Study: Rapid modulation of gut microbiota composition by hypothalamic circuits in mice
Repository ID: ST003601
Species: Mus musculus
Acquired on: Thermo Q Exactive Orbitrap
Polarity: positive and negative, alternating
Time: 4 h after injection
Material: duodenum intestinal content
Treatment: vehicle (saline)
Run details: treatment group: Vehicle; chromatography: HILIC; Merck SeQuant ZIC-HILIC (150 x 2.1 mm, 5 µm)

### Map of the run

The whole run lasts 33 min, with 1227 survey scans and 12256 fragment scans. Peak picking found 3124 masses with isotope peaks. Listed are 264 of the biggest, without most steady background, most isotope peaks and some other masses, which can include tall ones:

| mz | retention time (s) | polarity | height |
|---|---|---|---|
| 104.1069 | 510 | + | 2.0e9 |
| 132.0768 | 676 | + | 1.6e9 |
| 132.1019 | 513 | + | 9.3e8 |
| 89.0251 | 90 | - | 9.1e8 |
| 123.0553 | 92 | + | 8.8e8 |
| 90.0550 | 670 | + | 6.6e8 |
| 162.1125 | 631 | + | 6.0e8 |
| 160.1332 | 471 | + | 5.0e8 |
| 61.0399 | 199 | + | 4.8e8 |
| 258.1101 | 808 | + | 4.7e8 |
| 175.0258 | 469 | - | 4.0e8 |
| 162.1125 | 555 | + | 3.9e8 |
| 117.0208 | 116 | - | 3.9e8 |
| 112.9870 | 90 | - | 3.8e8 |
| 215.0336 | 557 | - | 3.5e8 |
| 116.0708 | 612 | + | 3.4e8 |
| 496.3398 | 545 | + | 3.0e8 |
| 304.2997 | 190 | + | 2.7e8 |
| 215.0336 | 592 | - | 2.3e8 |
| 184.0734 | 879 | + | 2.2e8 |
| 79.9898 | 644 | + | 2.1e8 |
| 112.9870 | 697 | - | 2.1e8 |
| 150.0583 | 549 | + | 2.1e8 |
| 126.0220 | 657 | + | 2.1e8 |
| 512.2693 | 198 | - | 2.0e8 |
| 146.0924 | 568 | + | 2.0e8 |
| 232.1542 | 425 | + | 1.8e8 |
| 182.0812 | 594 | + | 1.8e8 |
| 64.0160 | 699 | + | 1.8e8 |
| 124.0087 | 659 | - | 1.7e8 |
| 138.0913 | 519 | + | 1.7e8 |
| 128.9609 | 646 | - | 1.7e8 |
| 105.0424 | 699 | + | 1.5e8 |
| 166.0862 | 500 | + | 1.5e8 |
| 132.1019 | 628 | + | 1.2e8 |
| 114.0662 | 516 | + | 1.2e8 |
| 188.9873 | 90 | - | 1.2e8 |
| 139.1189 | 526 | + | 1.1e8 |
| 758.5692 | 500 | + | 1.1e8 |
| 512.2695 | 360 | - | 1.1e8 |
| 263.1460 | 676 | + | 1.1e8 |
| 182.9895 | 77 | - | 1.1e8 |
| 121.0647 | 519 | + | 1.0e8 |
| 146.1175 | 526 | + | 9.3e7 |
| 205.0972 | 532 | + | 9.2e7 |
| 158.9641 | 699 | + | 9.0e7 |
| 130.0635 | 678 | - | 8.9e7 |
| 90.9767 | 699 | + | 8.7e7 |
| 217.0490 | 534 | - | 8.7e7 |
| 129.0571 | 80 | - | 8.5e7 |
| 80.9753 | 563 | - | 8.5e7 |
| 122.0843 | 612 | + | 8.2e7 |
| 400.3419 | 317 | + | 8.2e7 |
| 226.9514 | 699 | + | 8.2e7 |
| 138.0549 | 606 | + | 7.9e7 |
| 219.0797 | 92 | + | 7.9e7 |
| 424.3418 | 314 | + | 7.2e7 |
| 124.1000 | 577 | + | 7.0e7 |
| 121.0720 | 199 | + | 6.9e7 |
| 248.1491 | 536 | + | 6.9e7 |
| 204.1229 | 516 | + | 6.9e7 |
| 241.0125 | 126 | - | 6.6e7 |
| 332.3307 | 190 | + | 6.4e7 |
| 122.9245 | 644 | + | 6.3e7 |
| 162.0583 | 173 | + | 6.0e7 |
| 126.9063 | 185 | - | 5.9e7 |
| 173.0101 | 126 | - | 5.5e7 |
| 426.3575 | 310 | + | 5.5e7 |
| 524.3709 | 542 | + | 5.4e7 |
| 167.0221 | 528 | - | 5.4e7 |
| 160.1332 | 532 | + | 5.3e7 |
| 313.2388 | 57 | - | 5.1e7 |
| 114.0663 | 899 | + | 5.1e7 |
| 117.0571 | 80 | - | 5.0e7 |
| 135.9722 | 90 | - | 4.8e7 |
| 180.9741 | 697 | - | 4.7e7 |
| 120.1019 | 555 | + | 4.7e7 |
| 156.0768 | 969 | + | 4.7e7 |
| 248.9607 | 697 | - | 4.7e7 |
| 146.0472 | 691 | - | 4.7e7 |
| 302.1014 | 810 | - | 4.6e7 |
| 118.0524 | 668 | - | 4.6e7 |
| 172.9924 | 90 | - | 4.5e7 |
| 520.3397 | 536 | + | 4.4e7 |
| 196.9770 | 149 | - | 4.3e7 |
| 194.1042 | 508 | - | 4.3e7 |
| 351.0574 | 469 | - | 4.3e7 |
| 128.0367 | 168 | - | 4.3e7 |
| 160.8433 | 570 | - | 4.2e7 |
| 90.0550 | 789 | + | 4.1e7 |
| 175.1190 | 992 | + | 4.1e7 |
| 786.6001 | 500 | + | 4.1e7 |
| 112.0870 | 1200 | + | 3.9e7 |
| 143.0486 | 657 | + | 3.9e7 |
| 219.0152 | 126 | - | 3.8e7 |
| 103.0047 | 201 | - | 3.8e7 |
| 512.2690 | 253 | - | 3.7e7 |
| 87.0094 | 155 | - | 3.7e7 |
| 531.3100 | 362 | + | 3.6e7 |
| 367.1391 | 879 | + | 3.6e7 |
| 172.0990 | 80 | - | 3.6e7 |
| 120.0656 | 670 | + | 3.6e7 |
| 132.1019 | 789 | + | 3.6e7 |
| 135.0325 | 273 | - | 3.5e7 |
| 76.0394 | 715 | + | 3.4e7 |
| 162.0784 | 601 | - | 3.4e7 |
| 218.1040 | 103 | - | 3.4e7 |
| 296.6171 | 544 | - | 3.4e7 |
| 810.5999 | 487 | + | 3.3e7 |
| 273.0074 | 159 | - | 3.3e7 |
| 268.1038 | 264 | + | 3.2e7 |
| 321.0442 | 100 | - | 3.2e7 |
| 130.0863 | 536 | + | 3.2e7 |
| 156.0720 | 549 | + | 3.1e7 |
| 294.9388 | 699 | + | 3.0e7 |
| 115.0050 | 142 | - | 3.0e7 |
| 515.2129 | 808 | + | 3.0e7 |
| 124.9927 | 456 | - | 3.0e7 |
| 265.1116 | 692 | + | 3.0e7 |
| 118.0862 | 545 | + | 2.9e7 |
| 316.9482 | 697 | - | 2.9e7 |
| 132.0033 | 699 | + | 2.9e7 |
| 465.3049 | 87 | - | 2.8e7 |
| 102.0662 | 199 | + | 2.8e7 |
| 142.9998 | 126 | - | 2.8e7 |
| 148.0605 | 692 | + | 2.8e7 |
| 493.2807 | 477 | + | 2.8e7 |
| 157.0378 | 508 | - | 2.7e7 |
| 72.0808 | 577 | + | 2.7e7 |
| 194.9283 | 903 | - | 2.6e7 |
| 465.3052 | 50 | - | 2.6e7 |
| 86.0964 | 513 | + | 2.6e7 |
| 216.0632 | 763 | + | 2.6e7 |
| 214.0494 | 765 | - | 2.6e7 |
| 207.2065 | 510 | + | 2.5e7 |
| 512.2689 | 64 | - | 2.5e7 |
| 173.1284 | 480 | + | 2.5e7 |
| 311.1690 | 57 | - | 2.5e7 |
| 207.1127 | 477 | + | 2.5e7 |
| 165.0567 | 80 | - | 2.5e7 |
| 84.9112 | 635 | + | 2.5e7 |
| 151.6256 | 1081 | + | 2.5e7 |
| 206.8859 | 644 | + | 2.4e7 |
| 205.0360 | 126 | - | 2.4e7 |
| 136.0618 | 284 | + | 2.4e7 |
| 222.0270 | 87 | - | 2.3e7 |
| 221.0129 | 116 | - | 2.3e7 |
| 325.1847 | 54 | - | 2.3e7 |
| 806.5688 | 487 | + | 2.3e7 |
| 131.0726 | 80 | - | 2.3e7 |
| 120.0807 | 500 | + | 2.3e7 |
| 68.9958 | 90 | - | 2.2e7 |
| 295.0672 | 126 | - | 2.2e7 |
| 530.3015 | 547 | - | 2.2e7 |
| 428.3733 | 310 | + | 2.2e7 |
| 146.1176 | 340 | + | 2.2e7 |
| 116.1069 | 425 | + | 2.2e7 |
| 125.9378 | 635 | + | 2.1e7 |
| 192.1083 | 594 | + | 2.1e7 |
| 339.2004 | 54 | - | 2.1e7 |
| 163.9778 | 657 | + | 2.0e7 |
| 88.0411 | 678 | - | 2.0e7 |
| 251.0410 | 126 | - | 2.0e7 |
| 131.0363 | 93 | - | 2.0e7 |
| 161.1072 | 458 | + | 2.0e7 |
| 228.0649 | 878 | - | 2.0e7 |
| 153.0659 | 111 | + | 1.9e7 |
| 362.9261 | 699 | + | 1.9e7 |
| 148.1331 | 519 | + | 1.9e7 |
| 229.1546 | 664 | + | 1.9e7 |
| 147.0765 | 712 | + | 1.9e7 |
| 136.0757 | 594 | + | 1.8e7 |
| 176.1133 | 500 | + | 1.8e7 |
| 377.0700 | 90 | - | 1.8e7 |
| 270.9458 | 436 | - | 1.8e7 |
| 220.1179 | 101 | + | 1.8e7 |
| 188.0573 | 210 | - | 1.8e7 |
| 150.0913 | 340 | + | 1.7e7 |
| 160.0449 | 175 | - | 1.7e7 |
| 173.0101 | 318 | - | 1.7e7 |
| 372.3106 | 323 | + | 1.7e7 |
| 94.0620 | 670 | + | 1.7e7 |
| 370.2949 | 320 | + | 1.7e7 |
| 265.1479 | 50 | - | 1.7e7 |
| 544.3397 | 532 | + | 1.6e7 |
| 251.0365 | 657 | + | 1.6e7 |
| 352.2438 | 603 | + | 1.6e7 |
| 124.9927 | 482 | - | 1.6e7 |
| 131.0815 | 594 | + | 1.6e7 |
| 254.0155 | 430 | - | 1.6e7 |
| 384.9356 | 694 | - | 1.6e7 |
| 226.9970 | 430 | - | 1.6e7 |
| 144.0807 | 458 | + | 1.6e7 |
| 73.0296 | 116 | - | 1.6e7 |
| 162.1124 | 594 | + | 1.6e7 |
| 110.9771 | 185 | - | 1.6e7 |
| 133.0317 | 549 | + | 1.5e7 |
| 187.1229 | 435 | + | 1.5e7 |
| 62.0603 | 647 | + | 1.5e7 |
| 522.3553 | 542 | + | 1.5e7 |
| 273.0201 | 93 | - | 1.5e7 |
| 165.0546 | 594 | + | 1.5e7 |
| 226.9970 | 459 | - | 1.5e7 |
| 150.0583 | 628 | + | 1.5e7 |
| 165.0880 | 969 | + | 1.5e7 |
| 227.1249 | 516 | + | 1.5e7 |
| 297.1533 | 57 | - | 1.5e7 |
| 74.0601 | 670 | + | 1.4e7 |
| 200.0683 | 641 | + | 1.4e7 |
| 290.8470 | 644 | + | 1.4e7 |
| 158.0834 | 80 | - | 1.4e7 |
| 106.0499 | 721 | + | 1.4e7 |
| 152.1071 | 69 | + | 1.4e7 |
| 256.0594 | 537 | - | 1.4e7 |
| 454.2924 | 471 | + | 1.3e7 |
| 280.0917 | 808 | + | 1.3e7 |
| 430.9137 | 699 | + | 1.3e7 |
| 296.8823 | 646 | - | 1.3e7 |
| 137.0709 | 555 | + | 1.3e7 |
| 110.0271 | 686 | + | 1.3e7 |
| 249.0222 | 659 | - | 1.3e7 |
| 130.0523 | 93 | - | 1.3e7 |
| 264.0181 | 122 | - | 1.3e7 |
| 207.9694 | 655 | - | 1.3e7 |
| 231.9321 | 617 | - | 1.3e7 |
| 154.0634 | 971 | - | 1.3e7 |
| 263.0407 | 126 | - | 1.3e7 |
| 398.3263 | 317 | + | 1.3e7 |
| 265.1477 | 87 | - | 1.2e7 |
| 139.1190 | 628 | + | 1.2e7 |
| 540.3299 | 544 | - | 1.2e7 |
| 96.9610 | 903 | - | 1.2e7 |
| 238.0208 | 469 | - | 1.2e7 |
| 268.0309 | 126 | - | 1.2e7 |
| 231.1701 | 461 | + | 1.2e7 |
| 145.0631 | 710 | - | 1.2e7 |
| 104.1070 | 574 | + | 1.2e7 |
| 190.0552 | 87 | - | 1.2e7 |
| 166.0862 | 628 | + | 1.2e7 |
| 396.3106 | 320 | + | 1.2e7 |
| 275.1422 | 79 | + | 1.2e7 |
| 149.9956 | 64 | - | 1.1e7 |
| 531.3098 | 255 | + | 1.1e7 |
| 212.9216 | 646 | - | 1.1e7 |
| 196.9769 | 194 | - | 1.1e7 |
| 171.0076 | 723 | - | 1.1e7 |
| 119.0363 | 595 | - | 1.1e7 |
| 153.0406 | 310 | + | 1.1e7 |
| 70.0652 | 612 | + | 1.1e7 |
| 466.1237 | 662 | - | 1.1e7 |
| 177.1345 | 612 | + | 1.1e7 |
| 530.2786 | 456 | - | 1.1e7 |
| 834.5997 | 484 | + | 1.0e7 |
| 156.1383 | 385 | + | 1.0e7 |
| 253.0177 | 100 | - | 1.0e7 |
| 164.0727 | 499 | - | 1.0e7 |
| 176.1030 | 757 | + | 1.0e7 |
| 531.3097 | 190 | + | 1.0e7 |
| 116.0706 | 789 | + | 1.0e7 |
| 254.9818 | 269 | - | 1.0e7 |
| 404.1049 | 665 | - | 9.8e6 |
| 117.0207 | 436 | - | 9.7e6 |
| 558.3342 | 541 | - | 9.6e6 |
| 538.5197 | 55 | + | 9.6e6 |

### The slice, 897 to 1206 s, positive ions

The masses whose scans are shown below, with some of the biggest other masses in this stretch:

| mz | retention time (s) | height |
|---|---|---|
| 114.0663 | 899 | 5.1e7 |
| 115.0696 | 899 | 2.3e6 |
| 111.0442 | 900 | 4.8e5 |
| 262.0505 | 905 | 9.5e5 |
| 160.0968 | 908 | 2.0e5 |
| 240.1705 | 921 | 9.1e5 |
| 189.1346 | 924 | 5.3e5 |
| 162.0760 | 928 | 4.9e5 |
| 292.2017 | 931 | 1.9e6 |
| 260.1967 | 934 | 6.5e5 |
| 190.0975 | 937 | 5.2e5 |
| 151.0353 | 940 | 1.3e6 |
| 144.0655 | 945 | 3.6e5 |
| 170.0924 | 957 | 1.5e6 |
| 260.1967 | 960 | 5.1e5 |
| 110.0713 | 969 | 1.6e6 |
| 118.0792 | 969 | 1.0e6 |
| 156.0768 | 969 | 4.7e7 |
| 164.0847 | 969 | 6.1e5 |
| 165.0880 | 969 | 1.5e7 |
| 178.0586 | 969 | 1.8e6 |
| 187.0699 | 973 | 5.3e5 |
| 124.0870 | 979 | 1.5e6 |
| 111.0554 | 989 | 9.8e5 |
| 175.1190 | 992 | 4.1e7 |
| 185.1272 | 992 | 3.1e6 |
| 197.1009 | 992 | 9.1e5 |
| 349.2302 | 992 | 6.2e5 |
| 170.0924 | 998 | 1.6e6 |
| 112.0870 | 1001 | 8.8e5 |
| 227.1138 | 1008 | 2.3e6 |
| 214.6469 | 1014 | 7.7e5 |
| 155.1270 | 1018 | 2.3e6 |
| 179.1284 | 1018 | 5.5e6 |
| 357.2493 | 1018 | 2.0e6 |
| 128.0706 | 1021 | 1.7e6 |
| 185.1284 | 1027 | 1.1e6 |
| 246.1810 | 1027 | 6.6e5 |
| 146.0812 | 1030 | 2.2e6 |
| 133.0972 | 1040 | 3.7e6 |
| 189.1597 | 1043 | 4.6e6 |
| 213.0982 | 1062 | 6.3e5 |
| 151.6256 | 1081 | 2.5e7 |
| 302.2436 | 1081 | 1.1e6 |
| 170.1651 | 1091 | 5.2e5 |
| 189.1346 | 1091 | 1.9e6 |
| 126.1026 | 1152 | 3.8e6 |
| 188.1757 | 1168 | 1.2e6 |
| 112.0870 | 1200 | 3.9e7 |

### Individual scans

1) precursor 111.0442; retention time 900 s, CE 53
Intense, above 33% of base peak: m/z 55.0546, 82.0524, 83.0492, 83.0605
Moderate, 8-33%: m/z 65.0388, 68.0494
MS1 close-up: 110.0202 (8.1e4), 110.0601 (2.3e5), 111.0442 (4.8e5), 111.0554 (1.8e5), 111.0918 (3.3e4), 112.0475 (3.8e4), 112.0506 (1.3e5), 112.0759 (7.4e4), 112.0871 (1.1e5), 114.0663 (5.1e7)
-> Best ion formula, uncertain: C6H7O2+.

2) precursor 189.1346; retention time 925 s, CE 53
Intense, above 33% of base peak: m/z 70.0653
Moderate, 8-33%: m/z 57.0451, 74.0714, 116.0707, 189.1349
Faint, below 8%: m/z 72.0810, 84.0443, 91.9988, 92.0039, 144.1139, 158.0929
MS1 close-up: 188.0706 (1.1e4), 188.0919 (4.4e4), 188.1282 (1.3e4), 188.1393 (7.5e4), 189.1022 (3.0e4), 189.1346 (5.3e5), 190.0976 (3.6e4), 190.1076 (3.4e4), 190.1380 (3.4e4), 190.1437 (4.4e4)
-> Likely formula C7H16N4O2 ([M+H]+, ion C7H17N4O2+). Likely class: Carboxylic acids and derivatives.
Structure candidates for C7H16N4O2 [M+H]+, most likely first: N(5)-methyl-arginine, CN(CCCC(N)C(=O)O)C(=N)N: 0.11; something else: 0.89

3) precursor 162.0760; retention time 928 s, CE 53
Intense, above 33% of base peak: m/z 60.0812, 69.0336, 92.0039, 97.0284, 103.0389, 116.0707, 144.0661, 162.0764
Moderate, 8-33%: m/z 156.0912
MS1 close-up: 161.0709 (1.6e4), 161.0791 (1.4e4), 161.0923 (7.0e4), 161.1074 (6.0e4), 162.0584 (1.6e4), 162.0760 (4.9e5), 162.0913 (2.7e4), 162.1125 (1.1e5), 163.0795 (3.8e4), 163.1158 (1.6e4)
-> Likely formula C6H11NO4 ([M+H]+, ion C6H12NO4+).
Structure candidates for C6H11NO4 [M+H]+, most likely first: Aminoadipate, NC(CCCC(=O)O)C(=O)O: 0.07; CC(CC(N)C(=O)O)C(=O)O: 0.03; something else: 0.90

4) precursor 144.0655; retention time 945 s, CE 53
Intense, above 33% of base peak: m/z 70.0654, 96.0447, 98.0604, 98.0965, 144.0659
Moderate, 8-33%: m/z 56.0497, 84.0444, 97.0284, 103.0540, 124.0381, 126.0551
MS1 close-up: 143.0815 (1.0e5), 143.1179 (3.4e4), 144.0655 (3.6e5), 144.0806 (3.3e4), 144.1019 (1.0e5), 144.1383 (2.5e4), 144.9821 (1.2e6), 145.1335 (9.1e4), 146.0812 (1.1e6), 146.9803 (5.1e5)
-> Composition C6H10NO3+; not identified further.

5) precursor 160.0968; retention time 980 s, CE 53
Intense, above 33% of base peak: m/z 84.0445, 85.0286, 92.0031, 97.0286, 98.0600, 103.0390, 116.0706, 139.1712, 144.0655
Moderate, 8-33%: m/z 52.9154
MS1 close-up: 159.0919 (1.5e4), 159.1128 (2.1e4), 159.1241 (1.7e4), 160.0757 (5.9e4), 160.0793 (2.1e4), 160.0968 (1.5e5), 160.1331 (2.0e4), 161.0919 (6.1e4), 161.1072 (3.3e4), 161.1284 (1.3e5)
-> Composition C7H14NO3+; not identified further.

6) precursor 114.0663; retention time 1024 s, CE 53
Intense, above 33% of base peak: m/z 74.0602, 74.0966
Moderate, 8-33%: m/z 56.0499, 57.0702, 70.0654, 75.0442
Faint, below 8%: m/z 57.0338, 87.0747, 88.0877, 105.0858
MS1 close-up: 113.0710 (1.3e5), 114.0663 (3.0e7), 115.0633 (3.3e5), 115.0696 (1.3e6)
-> Composition C4H8N3O+; not identified further. This scan alone may not settle the call.

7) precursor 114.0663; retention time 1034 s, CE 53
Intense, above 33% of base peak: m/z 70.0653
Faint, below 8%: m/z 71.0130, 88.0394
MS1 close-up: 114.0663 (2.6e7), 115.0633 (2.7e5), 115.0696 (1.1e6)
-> Likely formula C4H7N3O ([M+H]+, ion C4H8N3O+).

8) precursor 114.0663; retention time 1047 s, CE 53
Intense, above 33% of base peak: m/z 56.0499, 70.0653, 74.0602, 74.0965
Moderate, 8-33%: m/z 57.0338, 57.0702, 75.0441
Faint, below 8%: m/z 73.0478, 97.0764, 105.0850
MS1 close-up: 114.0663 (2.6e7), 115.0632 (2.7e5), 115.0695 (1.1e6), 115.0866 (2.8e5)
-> Composition C4H8N3O+; not identified further. This scan alone may not settle the call.

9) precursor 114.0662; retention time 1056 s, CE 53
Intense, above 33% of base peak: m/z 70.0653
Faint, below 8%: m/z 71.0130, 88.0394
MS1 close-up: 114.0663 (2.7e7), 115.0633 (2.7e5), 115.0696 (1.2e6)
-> Likely formula C4H7N3O ([M+H]+, ion C4H8N3O+).

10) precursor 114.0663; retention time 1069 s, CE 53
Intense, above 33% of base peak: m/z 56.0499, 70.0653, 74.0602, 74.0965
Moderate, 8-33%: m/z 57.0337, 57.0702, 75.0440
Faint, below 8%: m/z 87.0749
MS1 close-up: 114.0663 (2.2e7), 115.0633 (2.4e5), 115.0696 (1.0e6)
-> Composition C4H8N3O+; not identified further. This scan alone may not settle the call.

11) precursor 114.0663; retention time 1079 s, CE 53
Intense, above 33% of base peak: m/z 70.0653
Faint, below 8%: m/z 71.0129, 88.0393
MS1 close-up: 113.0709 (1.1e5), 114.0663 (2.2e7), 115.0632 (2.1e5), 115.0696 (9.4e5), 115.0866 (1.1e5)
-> Likely formula C4H7N3O ([M+H]+, ion C4H8N3O+).

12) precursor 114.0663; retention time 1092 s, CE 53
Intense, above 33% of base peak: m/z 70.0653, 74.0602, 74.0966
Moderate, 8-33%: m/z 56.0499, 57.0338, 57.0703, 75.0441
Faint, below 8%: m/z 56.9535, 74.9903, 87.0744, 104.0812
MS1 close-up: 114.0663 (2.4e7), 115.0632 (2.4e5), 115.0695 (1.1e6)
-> Composition C4H8N3O+; not identified further. This scan alone may not settle the call.

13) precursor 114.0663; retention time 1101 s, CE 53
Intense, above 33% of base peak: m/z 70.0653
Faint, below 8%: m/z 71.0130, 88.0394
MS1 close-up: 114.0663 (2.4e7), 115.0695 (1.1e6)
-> Likely formula C4H7N3O ([M+H]+, ion C4H8N3O+).

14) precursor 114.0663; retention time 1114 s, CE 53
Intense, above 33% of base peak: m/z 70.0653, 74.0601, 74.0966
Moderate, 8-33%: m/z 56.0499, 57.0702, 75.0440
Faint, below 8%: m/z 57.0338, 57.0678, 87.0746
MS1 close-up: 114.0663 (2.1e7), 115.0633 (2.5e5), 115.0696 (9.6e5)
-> Composition C4H8N3O+; not identified further. This scan alone may not settle the call.

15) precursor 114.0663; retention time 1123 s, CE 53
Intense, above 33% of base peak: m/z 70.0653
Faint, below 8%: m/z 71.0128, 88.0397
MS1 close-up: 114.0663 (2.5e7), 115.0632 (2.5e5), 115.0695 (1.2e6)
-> Likely formula C4H7N3O ([M+H]+, ion C4H8N3O+).

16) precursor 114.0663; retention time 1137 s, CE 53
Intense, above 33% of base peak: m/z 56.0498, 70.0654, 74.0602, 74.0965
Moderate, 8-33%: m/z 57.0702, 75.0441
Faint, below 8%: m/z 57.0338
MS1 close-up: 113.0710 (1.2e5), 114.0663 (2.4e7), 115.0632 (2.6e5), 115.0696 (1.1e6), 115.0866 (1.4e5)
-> Composition C4H8N3O+; not identified further. This scan alone may not settle the call.

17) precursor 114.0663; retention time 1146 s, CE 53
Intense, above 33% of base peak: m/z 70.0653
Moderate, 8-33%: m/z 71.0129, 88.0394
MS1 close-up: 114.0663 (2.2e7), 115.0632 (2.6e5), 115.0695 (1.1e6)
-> Likely formula C4H7N3O ([M+H]+, ion C4H8N3O+).

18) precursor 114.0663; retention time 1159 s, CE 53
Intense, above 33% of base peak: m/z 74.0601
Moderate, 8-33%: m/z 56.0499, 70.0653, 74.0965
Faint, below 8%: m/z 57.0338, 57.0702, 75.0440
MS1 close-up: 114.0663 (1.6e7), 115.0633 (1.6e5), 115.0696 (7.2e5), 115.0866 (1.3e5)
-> Likely formula C4H7N3O ([M+H]+, ion C4H8N3O+). This scan alone may not settle the call.

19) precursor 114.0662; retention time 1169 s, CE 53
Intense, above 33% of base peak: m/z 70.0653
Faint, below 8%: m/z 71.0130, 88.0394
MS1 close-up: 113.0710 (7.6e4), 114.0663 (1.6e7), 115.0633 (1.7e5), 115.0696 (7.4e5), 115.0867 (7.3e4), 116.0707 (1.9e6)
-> Likely formula C4H7N3O ([M+H]+, ion C4H8N3O+).

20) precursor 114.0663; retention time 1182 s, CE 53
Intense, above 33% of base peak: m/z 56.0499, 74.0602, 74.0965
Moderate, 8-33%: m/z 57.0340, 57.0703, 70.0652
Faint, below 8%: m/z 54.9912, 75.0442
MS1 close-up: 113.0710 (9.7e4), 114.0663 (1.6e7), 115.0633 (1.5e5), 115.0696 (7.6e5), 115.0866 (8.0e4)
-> Composition C4H8N3O+; not identified further. This scan alone may not settle the call.

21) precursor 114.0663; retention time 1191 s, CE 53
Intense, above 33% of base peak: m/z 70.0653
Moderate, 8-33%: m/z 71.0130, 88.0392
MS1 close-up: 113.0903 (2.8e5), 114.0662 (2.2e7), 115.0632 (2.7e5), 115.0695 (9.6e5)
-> Likely formula C4H7N3O ([M+H]+, ion C4H8N3O+).

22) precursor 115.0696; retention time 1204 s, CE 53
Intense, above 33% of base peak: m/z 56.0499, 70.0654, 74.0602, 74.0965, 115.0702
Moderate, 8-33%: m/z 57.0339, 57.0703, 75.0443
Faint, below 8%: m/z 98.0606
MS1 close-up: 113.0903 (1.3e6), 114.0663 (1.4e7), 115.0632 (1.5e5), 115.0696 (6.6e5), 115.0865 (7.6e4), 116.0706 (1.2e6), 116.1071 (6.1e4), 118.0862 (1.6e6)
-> Composition C4H8N3O+; not identified further. What was isolated is the M+1 isotope of that ion.

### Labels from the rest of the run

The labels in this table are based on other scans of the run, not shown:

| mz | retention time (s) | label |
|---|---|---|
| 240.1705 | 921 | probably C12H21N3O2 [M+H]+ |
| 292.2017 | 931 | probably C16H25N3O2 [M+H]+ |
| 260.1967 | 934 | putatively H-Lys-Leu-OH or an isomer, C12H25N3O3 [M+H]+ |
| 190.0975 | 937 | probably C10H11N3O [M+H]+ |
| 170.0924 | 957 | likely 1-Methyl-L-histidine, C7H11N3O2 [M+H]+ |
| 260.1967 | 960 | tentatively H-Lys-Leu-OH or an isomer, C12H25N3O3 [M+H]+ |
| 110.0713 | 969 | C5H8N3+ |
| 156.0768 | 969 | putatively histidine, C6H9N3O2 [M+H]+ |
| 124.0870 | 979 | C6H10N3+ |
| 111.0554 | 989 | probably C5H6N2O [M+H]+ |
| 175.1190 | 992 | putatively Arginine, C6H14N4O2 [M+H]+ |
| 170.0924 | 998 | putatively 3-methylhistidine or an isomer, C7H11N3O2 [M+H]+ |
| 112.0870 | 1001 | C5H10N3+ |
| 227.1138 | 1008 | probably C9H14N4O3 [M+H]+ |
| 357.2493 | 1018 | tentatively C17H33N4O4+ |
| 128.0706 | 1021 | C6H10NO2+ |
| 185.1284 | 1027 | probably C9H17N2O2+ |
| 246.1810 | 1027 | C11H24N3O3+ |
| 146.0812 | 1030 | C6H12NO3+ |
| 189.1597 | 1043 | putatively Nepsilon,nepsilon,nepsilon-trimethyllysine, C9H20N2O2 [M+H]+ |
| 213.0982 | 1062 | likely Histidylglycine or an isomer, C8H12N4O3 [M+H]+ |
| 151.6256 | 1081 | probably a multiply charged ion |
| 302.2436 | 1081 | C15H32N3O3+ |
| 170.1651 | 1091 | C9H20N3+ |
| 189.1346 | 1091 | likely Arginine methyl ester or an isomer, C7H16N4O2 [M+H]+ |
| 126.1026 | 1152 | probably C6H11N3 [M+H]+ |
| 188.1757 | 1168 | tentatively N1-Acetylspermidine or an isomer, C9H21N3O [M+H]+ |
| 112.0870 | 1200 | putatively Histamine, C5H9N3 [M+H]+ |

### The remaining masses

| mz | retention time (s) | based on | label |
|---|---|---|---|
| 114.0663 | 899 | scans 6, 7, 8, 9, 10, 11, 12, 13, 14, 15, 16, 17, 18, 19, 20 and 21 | probably C4H7N3O [M+H]+ |
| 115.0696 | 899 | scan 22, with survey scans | probably an isotope peak of 114.0663 |
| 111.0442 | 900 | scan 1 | tentatively C6H7O2+ |
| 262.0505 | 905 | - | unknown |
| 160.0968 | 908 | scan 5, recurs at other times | C7H14NO3+ (perhaps background, or a peak's tail) |
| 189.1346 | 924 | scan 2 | probably C7H16N4O2 [M+H]+ |
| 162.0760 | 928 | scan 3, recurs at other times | probably C6H11NO4 [M+H]+ (perhaps background, or a peak's tail) |
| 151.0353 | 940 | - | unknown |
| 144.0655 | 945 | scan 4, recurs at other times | C6H10NO3+ (perhaps background, or a peak's tail) |
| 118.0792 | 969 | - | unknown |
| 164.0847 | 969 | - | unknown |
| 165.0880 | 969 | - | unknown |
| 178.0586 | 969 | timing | probably [M+Na]+ of the molecule that gives 156.0768 (putatively histidine) |
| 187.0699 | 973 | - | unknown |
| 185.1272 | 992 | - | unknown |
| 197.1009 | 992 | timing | probably [M+Na]+ of the molecule that gives 175.1190 (putatively Arginine) |
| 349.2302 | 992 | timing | probably [2M+H]+ of the molecule that gives 175.1190 (putatively Arginine) |
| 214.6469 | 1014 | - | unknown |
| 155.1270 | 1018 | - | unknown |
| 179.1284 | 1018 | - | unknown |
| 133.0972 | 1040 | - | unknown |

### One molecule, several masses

- At 969 s, 2 masses probably come from one molecule, putatively histidine (C6H9N3O2): 156.0768 [M+H]+ and 178.0586 [M+Na]+.
- At 992 s, 3 masses probably come from one molecule, putatively Arginine (C6H14N4O2): 175.1190 [M+H]+, 197.1009 [M+Na]+ and 349.2302 [2M+H]+.